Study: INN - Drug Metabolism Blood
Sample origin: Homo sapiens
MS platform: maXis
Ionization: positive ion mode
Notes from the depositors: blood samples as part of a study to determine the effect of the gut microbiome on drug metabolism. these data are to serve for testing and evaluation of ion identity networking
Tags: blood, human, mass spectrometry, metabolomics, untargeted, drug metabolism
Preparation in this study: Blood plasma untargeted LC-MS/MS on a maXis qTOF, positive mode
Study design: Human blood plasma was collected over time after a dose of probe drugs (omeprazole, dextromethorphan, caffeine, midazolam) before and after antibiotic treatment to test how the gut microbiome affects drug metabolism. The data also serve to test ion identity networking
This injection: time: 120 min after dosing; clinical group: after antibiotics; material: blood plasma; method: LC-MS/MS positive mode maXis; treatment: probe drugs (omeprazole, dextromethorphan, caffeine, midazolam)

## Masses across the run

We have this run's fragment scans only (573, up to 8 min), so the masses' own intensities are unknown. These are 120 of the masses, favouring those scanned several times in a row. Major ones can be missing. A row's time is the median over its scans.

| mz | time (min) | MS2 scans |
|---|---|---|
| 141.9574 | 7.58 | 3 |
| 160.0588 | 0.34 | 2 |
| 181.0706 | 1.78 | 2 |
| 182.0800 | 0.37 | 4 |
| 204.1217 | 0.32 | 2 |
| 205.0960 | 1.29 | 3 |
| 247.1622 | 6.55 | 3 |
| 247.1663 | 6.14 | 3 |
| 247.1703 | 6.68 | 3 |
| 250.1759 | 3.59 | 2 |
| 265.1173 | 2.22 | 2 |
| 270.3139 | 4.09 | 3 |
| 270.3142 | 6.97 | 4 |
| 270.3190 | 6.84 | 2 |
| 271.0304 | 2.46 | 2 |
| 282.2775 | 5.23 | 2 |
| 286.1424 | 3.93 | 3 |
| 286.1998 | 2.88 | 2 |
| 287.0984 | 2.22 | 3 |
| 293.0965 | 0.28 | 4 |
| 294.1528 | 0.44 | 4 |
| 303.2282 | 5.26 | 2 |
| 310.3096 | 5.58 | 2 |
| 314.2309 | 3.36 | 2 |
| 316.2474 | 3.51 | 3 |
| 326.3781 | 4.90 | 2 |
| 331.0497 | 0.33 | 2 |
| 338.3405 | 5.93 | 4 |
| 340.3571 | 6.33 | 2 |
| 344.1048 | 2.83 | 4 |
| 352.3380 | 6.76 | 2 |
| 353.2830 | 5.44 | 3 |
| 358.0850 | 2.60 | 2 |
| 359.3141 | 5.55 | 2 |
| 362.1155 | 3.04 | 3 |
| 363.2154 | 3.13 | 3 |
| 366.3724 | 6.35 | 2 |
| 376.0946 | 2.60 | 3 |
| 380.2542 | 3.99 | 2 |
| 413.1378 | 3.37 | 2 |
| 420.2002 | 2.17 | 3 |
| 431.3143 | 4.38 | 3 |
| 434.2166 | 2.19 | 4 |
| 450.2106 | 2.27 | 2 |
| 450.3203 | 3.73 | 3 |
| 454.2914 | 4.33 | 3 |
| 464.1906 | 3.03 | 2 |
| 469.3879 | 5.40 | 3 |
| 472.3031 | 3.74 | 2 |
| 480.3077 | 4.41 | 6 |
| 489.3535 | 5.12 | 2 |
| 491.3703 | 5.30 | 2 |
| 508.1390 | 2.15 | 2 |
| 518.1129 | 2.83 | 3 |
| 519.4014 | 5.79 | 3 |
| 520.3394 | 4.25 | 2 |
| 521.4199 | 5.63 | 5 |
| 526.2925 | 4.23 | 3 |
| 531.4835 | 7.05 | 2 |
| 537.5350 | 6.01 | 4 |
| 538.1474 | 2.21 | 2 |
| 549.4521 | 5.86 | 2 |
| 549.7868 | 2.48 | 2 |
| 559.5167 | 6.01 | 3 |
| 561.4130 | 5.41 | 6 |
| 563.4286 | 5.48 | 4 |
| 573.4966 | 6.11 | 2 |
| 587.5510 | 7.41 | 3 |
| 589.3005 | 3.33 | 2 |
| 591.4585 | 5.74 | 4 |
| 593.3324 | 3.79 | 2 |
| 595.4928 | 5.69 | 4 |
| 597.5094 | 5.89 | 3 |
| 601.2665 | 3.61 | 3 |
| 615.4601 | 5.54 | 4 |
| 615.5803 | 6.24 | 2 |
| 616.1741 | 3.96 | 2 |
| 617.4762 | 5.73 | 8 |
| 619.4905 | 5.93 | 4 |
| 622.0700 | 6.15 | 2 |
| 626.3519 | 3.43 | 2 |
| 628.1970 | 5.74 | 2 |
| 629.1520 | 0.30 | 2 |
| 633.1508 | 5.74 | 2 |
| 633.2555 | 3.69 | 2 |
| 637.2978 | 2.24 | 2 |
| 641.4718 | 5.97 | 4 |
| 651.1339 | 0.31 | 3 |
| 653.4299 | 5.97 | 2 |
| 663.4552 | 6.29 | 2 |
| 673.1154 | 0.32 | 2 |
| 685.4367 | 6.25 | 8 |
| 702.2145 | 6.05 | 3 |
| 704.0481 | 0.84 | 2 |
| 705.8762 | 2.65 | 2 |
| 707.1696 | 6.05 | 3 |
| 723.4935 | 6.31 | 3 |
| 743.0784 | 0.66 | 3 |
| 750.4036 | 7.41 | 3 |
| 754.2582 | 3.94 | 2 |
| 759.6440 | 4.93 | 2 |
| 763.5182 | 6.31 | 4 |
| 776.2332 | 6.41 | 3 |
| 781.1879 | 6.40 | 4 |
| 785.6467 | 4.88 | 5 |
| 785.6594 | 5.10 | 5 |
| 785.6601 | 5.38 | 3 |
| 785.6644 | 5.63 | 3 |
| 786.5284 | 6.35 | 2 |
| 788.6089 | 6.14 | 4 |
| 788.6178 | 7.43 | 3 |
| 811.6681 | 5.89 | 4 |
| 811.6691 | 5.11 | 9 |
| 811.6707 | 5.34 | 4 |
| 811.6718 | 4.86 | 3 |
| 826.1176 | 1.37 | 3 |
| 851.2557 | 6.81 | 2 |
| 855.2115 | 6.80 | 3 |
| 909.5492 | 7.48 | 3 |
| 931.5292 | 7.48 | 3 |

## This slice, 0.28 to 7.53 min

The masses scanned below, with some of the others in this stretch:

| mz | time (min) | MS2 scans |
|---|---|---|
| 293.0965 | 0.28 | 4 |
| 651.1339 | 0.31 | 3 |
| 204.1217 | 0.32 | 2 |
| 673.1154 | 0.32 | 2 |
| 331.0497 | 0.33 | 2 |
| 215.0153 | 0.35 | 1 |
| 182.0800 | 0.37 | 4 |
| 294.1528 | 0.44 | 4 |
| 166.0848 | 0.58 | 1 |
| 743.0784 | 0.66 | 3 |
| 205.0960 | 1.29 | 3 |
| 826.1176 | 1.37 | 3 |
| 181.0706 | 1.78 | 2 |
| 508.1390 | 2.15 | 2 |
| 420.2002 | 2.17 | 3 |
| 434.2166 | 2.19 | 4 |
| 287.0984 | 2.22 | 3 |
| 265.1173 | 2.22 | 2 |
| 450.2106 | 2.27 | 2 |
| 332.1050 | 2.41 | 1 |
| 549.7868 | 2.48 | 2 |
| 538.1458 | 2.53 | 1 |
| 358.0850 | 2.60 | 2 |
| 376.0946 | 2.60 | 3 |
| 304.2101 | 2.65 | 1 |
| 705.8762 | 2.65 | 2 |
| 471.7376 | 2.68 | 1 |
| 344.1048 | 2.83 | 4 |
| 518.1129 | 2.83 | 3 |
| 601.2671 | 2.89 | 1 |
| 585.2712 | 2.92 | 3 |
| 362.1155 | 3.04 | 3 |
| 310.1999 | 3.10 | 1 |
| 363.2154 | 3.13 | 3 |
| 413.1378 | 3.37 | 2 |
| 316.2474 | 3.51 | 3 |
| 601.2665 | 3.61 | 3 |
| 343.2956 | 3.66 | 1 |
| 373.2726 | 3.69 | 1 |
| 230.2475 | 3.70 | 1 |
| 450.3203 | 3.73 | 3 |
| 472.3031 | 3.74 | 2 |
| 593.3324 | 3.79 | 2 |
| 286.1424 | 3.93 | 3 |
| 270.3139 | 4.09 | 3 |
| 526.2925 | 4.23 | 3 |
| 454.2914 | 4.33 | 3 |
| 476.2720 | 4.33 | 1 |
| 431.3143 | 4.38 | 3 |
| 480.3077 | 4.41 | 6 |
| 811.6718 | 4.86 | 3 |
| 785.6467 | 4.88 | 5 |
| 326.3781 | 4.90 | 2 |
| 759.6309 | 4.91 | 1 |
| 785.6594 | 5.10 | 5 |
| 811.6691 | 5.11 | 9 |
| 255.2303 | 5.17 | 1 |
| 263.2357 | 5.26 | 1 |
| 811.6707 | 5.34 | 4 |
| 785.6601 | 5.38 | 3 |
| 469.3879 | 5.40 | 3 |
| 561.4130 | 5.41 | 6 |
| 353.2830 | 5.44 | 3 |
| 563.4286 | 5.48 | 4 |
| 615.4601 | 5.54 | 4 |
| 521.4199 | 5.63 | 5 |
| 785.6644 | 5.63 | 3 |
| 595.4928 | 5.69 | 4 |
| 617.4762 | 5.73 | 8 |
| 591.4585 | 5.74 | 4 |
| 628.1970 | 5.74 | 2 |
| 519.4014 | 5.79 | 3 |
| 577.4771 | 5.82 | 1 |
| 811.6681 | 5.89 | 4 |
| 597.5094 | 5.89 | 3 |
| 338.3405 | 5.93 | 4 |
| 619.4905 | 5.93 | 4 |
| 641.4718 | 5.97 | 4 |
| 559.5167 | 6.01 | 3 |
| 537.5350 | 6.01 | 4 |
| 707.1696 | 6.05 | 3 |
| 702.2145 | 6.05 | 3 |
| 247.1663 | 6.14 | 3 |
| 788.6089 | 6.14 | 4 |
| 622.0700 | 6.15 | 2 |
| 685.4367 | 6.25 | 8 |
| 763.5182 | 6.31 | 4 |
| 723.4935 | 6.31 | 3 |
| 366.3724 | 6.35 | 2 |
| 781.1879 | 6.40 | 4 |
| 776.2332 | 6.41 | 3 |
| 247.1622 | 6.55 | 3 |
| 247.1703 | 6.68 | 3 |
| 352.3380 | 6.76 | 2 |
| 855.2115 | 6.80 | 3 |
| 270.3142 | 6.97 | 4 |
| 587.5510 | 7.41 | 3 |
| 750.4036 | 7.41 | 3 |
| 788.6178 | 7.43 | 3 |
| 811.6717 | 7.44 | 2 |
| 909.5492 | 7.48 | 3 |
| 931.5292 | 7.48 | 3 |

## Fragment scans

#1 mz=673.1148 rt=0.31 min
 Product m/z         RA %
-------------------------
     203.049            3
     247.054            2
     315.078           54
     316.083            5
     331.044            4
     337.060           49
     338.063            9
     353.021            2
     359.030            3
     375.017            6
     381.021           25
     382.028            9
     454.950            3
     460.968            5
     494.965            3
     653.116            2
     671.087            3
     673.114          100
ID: Possibly a dimer of the ion at 337.060. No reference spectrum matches. Candidate ion formulas, none certain: C27H29O18S+, score 0.14.

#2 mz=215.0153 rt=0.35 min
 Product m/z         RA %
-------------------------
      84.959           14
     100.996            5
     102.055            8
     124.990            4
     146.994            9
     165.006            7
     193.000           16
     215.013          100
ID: Ion formula probably C6H8NaO7+. A better scan would help confirm this.

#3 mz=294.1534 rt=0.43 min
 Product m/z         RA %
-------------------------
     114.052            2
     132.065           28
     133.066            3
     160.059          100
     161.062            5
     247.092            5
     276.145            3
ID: Likely formula C12H23NO7 ([M+H]+, ion C12H24NO7+). Class: Carboxylic acids and derivatives.
Peak formulas, by exact mass:
- 160.059 C6H10NO4+
- 132.065 C5H10NO3+

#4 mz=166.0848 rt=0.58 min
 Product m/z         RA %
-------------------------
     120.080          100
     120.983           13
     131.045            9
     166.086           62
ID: Likely formula C9H11NO2 ([M+H]+, ion C9H12NO2+).
Chance of each structure for C9H11NO2 [M+H]+:
- Phenylalanine, NC(Cc1ccccc1)C(=O)O: 0.34
- something else: 0.66
Peak formulas, by exact mass:
- 166.086 precursor
- 120.080 C8H10N+

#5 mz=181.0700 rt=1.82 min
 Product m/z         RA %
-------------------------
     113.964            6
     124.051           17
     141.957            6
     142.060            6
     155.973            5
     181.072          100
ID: Likely formula C7H8N4O2 ([M+H]+, ion C7H9N4O2+).

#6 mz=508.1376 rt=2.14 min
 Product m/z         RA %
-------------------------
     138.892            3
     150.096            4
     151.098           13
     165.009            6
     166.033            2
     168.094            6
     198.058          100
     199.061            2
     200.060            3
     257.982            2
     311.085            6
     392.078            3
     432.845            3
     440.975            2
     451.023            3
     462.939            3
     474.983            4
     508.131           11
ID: Ion formula probably C22H26N3O9S+.
Chance of each structure for C22H25N3O9S [M+H]+:
- COc1c(C)cnc(CS(=O)c2nc3ccc(OC4OC(C(=O)O)C(O)C(O)C4O)cc3[nH]2)c1C (in silico): 0.14
- something else: 0.86
Peak formulas, by exact mass:
- 508.131 precursor
- 165.009 C7H5N2OS+

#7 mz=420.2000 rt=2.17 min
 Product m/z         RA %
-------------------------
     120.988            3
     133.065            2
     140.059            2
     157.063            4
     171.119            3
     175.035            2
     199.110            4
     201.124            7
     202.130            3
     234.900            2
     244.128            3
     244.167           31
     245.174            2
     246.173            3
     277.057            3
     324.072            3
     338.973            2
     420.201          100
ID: Ion formula probably C22H30NO7+.
Chance of each structure for C22H29NO7 [M+H]+:
- O=C(O)C1OC(Oc2ccc3c(c2)C24CCCCC2C(C3)NCC4)C(O)C(O)C1O: 0.49
- something else: 0.51
Peak formulas, by exact mass:
- 420.201 precursor
- 245.174 C13H25O4+
- 244.167 C16H22NO+
- 201.124 C14H17O+
- 199.110 C14H15O+
- 157.063 C11H9O+
- 133.065 C9H9O+

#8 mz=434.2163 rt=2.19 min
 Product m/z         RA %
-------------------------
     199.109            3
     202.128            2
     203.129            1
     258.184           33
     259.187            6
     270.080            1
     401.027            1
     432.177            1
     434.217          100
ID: [M+H]+ of C23H31NO7; a weak lead is dextrorphan O-glucuronide, CN1CCC23CCCCC2C1Cc1ccc(OC2OC(C(=O)O)C(O)C(O)C2O)cc13 or something close to it.
Peak formulas, by exact mass:
- 434.217 precursor
- 258.184 C17H24NO+
- 199.109 C14H15O+

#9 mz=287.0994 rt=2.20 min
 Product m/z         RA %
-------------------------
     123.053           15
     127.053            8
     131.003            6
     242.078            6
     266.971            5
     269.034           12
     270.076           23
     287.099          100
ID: The ion is C13H16N2NaO4+. A better scan would help confirm this.

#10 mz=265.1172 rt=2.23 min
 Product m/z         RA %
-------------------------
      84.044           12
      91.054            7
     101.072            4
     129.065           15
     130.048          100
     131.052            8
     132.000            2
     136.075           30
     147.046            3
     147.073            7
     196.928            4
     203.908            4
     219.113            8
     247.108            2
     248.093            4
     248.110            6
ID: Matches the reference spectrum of Phenylacetylglutamine. Formula C13H16N2O4, ion [M+H]+, structure c1cccc(CC(=O)NC(CCC(N)=O)C(=O)O)c1.
Peak formulas, by exact mass:
- 248.093 C13H14NO4+
- 247.108 C13H15N2O3+
- 219.113 C12H15N2O2+
- 136.075 C8H10NO+ (piece *NC(=O)Cc1ccccc1)
- 130.048 C5H8NO3+ (piece *C(CCC(N)=O)C(=O)O)
- 129.065 C5H9N2O2+
- 101.072 C4H9N2O+
- 91.054 C7H7+ benzyl/tropylium
- 84.044 C4H6NO+

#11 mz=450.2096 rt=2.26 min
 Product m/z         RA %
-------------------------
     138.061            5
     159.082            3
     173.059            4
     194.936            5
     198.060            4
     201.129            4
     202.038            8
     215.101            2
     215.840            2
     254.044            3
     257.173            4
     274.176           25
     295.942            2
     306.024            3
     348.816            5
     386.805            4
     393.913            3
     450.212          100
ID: Ion formula probably C23H32NO8+. A better scan would help confirm this.
Chance of each structure for C23H31NO8 [M+H]+:
- CN1CCC23CCCCC2C1C(O)c1ccc(OC2OC(C(=O)O)C(O)C(O)C2O)cc13: 0.08
- COc1cc(C=C2CCCCC2N2CCC2)ccc1OC1OC(C(=O)O)C(O)C(O)C1O: 0.03
- something else: 0.89
Peak formulas, by exact mass:
- 450.212 precursor
- 257.173 C14H25O4+
- 198.060 C5H12NO7+
- 173.059 C11H9O2+

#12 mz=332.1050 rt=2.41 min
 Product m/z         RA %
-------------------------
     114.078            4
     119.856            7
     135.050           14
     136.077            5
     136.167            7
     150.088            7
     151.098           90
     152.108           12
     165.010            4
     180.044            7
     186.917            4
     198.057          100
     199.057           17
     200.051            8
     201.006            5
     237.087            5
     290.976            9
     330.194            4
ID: Likely COc1c(C)cnc(CS(=O)c2nc3ccc(O)cc3[nH]2)c1C (C16H17N3O3S, [M+H]+).
Chance of each structure for C16H17N3O3S [M+H]+:
- COc1c(C)cnc(CS(=O)c2nc3ccc(O)cc3[nH]2)c1C: 0.72
- COc1c(C)cnc(CS(=O)c2nc3c([nH]2)C=CCC3=O)c1C: 0.03
- something else: 0.25
Peak formulas, by exact mass:
- 200.051 C12H10NS+
- 199.057 C13H11S+
- 198.057 C9H12NO2S+ (piece *S(=O)Cc1ncc(C)c(OC)c1C)
- 165.010 C7H5N2OS+
- 150.088 C4H12N3O3+

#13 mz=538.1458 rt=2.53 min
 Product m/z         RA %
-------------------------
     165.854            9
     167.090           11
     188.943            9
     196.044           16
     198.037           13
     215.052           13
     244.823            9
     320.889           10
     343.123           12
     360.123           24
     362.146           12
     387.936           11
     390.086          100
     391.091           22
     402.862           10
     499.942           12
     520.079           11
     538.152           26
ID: Likely COc1ccc2nc(S(=O)Cc3ncc(COC4OC(C(=O)O)C(O)C(O)C4O)c(OC)c3C)[nH]c2c1 or a close isomer (C23H27N3O10S, [M+H]+).
Chance of each structure for C23H27N3O10S [M+H]+:
- COc1ccc2nc(S(=O)Cc3ncc(COC4OC(C(=O)O)C(O)C(O)C4O)c(OC)c3C)[nH]c2c1: 0.45
- something else: 0.55

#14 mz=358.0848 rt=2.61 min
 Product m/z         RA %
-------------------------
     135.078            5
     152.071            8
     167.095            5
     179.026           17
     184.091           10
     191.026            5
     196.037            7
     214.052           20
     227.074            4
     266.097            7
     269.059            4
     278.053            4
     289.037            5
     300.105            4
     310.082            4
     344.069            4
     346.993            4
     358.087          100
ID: Ion formula probably C17H16N3O4S+. A better scan would help confirm this.
Peak formulas, by exact mass:
- 358.087 precursor
- 344.069 C16H14N3O4S+
- 310.082 C16H12N3O4+
- 278.053 C15H8N3O3+
- 214.052 C9H12NO3S+
- 191.026 C9H7N2OS+
- 179.026 C8H7N2OS+
- 152.071 C8H10NO2+

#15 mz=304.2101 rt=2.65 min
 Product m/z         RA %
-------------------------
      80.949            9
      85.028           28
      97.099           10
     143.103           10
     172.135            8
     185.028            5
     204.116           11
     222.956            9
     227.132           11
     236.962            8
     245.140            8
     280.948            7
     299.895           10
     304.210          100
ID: The ion is C15H30NO5+. A better scan would help confirm this.

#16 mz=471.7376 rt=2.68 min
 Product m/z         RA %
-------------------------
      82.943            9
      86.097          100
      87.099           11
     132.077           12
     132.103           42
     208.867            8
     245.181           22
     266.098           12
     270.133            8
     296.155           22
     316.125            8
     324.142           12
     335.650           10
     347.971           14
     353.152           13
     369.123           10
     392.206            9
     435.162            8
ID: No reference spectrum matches. No formula scored well. Small ions: 132.103 C6H14NO2+, 86.097 C5H12N+.

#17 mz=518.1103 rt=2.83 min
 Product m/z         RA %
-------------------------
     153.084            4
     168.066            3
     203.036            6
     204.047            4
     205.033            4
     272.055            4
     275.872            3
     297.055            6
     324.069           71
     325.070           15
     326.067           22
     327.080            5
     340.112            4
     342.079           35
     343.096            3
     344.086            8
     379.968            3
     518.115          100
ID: [M+H]+ of C24H21ClFN3O7; a weak lead is 1-hydroxymidazolam beta-glucuronide, O=C(O)C1OC(OCc2ncc3n2-c2ccc(Cl)cc2C(c2ccccc2F)=NC3)C(O)C(O)C1O or something close to it.
Peak formulas, by exact mass:
- 518.115 precursor
- 342.079 C18H14ClFN3O+
- 205.033 C7H9O7+
- 204.047 C7H10NO6+

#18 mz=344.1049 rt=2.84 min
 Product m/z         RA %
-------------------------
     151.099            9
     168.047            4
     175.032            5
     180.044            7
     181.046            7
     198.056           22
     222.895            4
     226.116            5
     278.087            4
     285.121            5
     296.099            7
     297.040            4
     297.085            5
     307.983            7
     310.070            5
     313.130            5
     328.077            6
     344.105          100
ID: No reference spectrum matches. Candidate ion formulas, none certain: C15H17F3N3OS+, score 0.63. If right, neutral C15H16F3N3OS, [M+H]+. Assuming C15H17F3N3OS+: peaks explained: 297.085 C14H15F2N2OS+, 285.121 C14H16F3N2O+, 278.087 C14H11F3N3+, 198.056 C7H11F3NS+, 168.047 C8H10NOS+. Neutral losses: CH4S to 296.099.

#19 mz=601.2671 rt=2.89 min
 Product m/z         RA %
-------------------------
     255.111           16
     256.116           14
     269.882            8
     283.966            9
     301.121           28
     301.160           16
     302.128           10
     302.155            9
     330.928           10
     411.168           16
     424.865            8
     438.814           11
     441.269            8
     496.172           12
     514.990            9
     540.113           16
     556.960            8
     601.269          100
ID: Ion formula probably C33H37N4O7+. A better scan would help confirm this.
Peak formulas, by exact mass:
- 601.269 precursor
- 496.172 C30H26NO6+
- 302.128 C19H16N3O+
- 301.121 C21H17O2+
- 256.116 C12H18NO5+
- 255.111 C15H15N2O2+

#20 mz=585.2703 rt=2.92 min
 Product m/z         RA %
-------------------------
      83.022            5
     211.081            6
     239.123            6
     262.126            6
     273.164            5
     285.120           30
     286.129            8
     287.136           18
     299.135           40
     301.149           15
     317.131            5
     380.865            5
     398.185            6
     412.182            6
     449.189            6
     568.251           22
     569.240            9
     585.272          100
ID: Ion formula probably C33H37N4O6+. Class: Tetrapyrroles and derivatives.
Chance of each structure for C33H36N4O6 [M+H]+:
- C=Cc1c(O)[nH]c(=Cc2[nH]c(Cc3[nH]c(C=c4[nH]c(O)c(C=C)c4=C)c(C)c3CCC(=O)O)c(CCC(=O)O)c2C)c1=C: 0.05
- C=CC1=C(C)C(=O)NC1=Cc1[nH]c(Cc2[nH]c(C=C3NC(=O)C(C)=C3C=C)c(C)c2CCC(=O)O)c(CCC(=O)O)c1C: 0.04
- C=Cc1c(Cc2[nH]c(C=c3[nH]c(O)c(CCC(=O)O)c3=C)c(C)c2C=C)[nH]c(C=c2[nH]c(O)c(CCC(=O)O)c2=C)c1C: 0.04
- something else: 0.87
Peak formulas, by exact mass:
- 585.272 precursor
- 569.240 C32H33N4O6+
- 412.182 C22H26N3O5+
- 317.131 C25H17+
- 301.149 C12H21N4O5+
- 273.164 C21H21+
- 262.126 C11H20NO6+
- 239.123 C8H19N2O6+
- 211.081 C8H11N4O3+
- 83.022 C3H3N2O+

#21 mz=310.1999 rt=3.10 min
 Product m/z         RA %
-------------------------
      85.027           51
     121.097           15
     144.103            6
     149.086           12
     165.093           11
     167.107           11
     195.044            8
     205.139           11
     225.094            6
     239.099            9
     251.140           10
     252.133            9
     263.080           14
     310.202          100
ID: Ion formula probably C17H28NO4+. A better scan would help confirm this.

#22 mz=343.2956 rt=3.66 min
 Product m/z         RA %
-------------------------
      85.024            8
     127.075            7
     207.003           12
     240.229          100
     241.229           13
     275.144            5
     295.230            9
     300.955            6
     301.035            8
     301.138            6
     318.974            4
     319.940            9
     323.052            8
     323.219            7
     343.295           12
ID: Ion formula probably C19H39N2O3+.
Peak formulas, by exact mass:
- 343.295 precursor
- 240.229 C15H30NO+
- 127.075 C7H11O2+

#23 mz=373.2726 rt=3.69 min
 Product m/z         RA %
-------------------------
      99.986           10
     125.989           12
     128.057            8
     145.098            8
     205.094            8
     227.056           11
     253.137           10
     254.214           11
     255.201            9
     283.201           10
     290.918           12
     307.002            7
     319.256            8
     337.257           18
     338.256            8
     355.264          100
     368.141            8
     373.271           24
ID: Ion formula probably C24H37O3+.
Peak formulas, by exact mass:
- 373.271 precursor
- 355.264 C24H35O2+
- 283.201 C20H27O+

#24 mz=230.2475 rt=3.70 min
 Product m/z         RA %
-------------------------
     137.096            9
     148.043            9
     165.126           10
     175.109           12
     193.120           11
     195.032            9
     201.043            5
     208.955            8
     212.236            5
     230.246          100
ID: Ion formula probably C14H32NO+. A better scan would help confirm this.

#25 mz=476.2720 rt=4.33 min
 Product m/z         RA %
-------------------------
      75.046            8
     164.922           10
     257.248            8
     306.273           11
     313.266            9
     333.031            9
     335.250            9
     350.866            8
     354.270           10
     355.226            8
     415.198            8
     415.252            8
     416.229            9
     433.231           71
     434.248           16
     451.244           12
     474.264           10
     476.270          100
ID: Tentatively the lipid LPE 16:0 (C21H44NO7P, [M+Na]+). A better scan would help confirm this.
Peak formulas, by exact mass:
- 433.231 C19H39NaO7P+
- 335.250 C19H36NaO3+
- 306.273 C18H37NNaO+
- 257.248 C16H33O2+

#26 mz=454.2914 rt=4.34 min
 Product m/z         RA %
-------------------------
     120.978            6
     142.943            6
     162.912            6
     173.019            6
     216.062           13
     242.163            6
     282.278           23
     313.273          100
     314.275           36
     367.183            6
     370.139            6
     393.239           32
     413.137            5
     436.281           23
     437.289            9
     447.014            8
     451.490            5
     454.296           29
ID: Elutes with scan 25, and the two masses fit one molecule, C21H44NO7P, as [M+Na]+ there and [M+H]+ here. Fragments are those of a lysophosphatidylethanolamine. Mass fits LPE 16:0, C21H44NO7P, as [M+H]+. The spectrum gives chain length, not branching or attachment site.
Peak formulas, by exact mass:
- 436.281 C21H43NO6P+
- 393.239 C19H38O6P+
- 367.183 C16H32O7P+
- 313.273 C19H37O3+
- 282.278 C18H36NO+
- 173.019 C3H10O6P+

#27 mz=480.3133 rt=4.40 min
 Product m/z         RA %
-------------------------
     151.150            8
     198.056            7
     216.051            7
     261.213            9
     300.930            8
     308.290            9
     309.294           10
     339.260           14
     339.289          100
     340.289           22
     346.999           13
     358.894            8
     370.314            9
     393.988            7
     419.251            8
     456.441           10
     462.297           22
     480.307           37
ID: Tentatively the lipid LPE 18:1 (C23H46NO7P, [M+H]+).
Peak formulas, by exact mass:
- 480.307 precursor
- 462.297 C23H45NO6P+
- 419.251 C21H40O6P+
- 339.289 C21H39O3+
- 308.290 C20H38NO+

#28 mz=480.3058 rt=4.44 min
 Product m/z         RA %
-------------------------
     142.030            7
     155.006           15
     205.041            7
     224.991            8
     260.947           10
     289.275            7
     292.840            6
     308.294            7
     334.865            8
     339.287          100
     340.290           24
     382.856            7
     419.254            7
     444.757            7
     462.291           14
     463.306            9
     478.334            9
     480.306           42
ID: Probably LPE 18:1, C23H46NO7P, as [M+H]+.
Peak formulas, by exact mass:
- 480.306 precursor
- 462.291 C23H45NO6P+
- 419.254 C21H40O6P+
- 339.287 C21H39O3+
- 308.294 C20H38NO+

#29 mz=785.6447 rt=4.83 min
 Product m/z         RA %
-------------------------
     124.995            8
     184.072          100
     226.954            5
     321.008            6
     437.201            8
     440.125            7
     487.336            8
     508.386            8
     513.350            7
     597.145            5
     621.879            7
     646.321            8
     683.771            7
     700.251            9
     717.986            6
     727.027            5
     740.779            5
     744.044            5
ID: Tentatively the lipid SM 40:2;O2 (C45H89N2O6P, [M+H]+). A better scan would help confirm this.
Peak formulas, by exact mass:
- 184.072 C5H15NO4P+

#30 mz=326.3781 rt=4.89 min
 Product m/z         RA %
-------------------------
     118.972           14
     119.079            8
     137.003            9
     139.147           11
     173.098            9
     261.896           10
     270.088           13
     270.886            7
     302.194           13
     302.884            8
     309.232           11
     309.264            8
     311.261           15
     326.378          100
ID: Ion formula probably C22H48N+. A better scan would help confirm this.

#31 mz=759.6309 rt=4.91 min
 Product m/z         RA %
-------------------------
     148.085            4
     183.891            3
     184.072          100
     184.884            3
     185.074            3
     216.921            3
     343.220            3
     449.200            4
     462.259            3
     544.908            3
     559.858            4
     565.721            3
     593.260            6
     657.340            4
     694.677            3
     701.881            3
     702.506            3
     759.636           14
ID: Probably SM 38:1;O2, C43H87N2O6P, as [M+H]+. A better scan would help confirm this.
Peak formulas, by exact mass:
- 759.636 precursor
- 184.072 C5H15NO4P+

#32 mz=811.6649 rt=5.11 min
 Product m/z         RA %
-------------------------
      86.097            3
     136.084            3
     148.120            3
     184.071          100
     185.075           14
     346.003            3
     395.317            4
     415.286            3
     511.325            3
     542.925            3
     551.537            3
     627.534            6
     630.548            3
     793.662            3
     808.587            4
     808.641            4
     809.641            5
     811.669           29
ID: Likely formula C47H91N2O6P ([M+H]+, ion C47H92N2O6P+). Class: Sphingolipids.
Peak formulas, by exact mass:
- 811.669 precursor
- 184.071 C5H15NO4P+

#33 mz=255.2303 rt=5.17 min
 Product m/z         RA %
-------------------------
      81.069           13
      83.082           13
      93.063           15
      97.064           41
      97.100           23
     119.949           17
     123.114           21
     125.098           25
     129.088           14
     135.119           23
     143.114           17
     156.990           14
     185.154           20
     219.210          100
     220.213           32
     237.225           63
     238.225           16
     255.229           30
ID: Ion formula probably C16H31O2+. Much of the strong signal is not assigned to this ion.

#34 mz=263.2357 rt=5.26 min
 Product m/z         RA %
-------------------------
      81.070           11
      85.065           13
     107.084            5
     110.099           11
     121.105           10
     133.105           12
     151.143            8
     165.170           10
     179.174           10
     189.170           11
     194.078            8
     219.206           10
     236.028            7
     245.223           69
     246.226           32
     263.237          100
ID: Ion formula probably C18H31O+. May be an in-source fragment.

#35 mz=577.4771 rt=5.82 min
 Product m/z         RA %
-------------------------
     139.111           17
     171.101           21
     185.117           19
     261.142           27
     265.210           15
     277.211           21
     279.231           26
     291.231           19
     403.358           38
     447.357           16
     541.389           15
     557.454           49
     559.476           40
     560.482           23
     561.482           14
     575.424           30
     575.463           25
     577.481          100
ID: Ion formula probably C36H65O5+. A better scan would help confirm this.

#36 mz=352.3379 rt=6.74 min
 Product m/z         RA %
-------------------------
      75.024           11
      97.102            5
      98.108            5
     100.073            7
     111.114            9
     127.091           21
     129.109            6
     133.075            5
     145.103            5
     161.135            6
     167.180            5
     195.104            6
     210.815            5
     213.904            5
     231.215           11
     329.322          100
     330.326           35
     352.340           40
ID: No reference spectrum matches. No formula scored well. Small ions: 111.114 C8H15+.

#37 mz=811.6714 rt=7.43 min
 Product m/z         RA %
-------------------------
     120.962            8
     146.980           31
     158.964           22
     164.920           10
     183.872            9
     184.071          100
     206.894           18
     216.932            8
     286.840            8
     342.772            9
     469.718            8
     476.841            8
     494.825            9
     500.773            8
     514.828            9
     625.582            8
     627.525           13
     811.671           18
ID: Likely formula C47H91N2O6P ([M+H]+, ion C47H92N2O6P+).
Peak formulas, by exact mass:
- 811.671 precursor
- 184.071 C5H15NO4P+

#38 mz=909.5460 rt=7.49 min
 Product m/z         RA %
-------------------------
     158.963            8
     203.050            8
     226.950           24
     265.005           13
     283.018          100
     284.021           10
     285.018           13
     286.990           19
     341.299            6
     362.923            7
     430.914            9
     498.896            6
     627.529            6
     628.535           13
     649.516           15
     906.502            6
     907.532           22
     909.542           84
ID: Probably PI 38:4, C47H83O13P, as [M+Na]+.
Peak formulas, by exact mass:
- 909.542 precursor
- 341.299 C21H41O3+

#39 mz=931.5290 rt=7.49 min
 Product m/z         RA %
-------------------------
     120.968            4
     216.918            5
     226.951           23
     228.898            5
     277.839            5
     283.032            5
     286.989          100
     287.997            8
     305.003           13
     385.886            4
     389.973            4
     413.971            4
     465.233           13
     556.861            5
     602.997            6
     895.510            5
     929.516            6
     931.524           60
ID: Appears at about the same time as scan 38, and together they fit one molecule, C47H83O13P, as [M+Na]+ there and [M+2Na-H]+ here. Without that clue: Tentatively the lipid PI 40:7 (C49H81O13P, [M+Na]+).
Peak formulas, by exact mass:
- 931.524 precursor
- 120.968 C2H2O4P+

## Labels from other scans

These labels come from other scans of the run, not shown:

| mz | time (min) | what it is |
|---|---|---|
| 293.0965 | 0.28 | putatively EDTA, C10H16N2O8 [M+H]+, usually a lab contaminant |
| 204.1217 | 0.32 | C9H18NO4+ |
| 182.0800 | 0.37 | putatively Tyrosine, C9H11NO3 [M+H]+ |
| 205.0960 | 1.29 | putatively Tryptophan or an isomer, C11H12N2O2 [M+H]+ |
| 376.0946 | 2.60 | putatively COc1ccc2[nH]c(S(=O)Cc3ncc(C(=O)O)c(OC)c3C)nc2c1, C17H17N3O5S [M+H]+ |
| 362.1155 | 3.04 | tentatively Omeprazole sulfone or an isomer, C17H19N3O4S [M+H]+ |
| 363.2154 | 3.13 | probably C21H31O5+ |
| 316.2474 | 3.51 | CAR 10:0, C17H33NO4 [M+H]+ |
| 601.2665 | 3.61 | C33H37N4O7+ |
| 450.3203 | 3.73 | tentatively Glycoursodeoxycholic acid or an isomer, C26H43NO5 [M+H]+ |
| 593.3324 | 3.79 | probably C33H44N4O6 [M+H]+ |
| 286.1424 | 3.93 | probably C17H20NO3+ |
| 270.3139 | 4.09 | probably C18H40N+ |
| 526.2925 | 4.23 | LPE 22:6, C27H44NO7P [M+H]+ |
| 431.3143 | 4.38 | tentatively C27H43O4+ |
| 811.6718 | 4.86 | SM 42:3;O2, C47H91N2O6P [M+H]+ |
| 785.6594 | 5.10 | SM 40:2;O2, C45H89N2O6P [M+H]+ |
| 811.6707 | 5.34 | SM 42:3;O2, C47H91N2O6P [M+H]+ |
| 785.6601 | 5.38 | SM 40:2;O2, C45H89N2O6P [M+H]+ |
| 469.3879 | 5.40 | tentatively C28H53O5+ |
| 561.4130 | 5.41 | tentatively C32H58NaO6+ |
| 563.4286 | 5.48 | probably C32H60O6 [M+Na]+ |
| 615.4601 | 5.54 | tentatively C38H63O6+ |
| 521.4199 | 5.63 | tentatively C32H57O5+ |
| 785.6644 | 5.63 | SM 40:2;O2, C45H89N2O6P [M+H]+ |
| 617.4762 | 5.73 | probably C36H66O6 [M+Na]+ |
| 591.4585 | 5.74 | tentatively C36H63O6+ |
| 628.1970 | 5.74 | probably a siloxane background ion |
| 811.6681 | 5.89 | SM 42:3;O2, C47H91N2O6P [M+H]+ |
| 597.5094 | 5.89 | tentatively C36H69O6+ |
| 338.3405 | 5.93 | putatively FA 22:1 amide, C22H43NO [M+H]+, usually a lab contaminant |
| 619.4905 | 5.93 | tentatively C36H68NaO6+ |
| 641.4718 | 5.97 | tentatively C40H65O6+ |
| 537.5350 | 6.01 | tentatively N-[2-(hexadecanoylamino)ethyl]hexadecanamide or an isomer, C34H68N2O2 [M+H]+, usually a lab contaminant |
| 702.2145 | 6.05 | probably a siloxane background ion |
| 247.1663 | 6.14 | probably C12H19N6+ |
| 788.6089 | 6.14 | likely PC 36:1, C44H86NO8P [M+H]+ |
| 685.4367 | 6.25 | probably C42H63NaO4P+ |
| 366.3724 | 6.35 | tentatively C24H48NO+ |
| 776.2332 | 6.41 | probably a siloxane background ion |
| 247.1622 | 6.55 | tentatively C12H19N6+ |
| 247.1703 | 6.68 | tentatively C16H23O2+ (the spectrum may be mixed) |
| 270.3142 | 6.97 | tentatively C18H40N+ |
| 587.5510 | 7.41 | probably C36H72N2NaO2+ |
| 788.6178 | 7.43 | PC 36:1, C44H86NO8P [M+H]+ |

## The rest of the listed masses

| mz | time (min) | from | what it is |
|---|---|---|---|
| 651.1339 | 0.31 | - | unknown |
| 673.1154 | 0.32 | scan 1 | unknown |
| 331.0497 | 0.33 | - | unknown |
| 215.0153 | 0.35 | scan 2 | tentatively C6H8NaO7+ |
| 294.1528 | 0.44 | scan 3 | probably C12H23NO7 [M+H]+ |
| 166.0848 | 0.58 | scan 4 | probably C9H11NO2 [M+H]+ |
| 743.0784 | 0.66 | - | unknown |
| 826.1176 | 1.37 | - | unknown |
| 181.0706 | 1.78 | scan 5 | probably C7H8N4O2 [M+H]+ |
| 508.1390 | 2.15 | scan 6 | tentatively C22H26N3O9S+ |
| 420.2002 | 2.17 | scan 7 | tentatively C22H30NO7+ |
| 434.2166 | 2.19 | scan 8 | tentatively dextrorphan O-glucuronide or an isomer, C23H31NO7 [M+H]+ |
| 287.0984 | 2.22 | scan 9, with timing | probably [M+Na]+ of the molecule that gives 265.1173 (putatively Phenylacetylglutamine) |
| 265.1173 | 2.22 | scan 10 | putatively Phenylacetylglutamine, C13H16N2O4 [M+H]+ |
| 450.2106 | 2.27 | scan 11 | tentatively C23H32NO8+ |
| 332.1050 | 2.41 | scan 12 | likely COc1c(C)cnc(CS(=O)c2nc3ccc(O)cc3[nH]2)c1C, C16H17N3O3S [M+H]+ |
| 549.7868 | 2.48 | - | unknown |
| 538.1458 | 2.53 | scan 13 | likely COc1ccc2nc(S(=O)Cc3ncc(COC4OC(C(=O)O)C(O)C(O)C4O)c(OC)c3C)[nH]c2c1 or an isomer, C23H27N3O10S [M+H]+ |
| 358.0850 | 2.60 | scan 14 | tentatively C17H16N3O4S+ |
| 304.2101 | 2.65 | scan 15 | probably C15H30NO5+ |
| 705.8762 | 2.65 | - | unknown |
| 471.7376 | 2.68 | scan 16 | unknown |
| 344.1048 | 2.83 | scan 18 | unknown |
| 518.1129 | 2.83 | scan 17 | tentatively 1-hydroxymidazolam beta-glucuronide or an isomer, C24H21ClFN3O7 [M+H]+ |
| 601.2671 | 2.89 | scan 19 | tentatively C33H37N4O7+ |
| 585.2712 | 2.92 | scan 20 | tentatively C33H37N4O6+ |
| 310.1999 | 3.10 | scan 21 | tentatively C17H28NO4+ |
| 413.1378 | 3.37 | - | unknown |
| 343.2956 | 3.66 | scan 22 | tentatively C19H39N2O3+ |
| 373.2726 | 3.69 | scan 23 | tentatively C24H37O3+ |
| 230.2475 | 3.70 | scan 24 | tentatively C14H32NO+ |
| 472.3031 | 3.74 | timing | probably [M+Na]+ of the molecule that gives 450.3203 (tentatively Glycoursodeoxycholic acid or an isomer) |
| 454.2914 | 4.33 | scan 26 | LPE 16:0, C21H44NO7P [M+H]+ |
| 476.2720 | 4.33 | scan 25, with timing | probably [M+Na]+ of the molecule that gives 454.2914 (LPE 16:0) |
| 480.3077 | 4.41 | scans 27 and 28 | likely LPE 18:1, C23H46NO7P [M+H]+ |
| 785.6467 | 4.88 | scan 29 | tentatively SM 40:2;O2, C45H89N2O6P [M+H]+ |
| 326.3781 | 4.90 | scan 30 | tentatively C22H48N+ |
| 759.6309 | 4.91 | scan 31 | likely SM 38:1;O2, C43H87N2O6P [M+H]+ |
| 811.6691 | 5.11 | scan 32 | probably C47H91N2O6P [M+H]+ |
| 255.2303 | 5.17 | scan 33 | tentatively C16H31O2+ (the spectrum may be mixed) |
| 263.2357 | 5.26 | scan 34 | tentatively C18H31O+ |
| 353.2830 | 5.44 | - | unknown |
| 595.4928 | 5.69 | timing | probably [M+H]+ of the molecule that gives 617.4762 (C36H66O6) |
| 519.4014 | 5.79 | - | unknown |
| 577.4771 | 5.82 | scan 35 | tentatively C36H65O5+ |
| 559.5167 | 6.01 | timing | probably [M+Na]+ of the molecule that gives 537.5350 (tentatively N-[2-(hexadecanoylamino)ethyl]hexadecanamide or an isomer), usually a lab contaminant |
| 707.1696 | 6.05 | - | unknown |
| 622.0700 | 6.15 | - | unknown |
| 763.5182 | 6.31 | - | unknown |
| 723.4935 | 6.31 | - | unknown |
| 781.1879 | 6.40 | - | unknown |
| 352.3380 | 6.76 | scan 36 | unknown |
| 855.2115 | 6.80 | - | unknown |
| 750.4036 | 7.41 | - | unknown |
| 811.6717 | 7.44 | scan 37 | probably C47H91N2O6P [M+H]+ |
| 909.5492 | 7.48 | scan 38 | likely PI 38:4, C47H83O13P [M+Na]+ |
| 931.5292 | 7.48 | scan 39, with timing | tentatively PI 40:7, C49H81O13P [M+Na]+, though it may just be [M+2Na-H]+ of the molecule that gives 909.5492 (likely PI 38:4) |

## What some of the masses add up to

- At 2.22 min, 2 masses probably come from one molecule, putatively Phenylacetylglutamine (C13H16N2O4): 265.1173 [M+H]+ and 287.0984 [M+Na]+.
- At 3.73 min, 2 masses probably come from one molecule, tentatively Glycoursodeoxycholic acid or an isomer (C26H43NO5): 450.3203 [M+H]+ and 472.3031 [M+Na]+.
- At 4.33 min, 2 masses probably come from one molecule, LPE 16:0 (C21H44NO7P): 454.2914 [M+H]+ and 476.2720 [M+Na]+.
- At 5.73 min, 2 masses probably come from one molecule, C36H66O6: 617.4762 [M+Na]+ and 595.4928 [M+H]+.
- At 6.01 min, 2 masses probably come from one molecule, tentatively N-[2-(hexadecanoylamino)ethyl]hexadecanamide or an isomer (C34H68N2O2), usually a lab contaminant: 537.5350 [M+H]+ and 559.5167 [M+Na]+.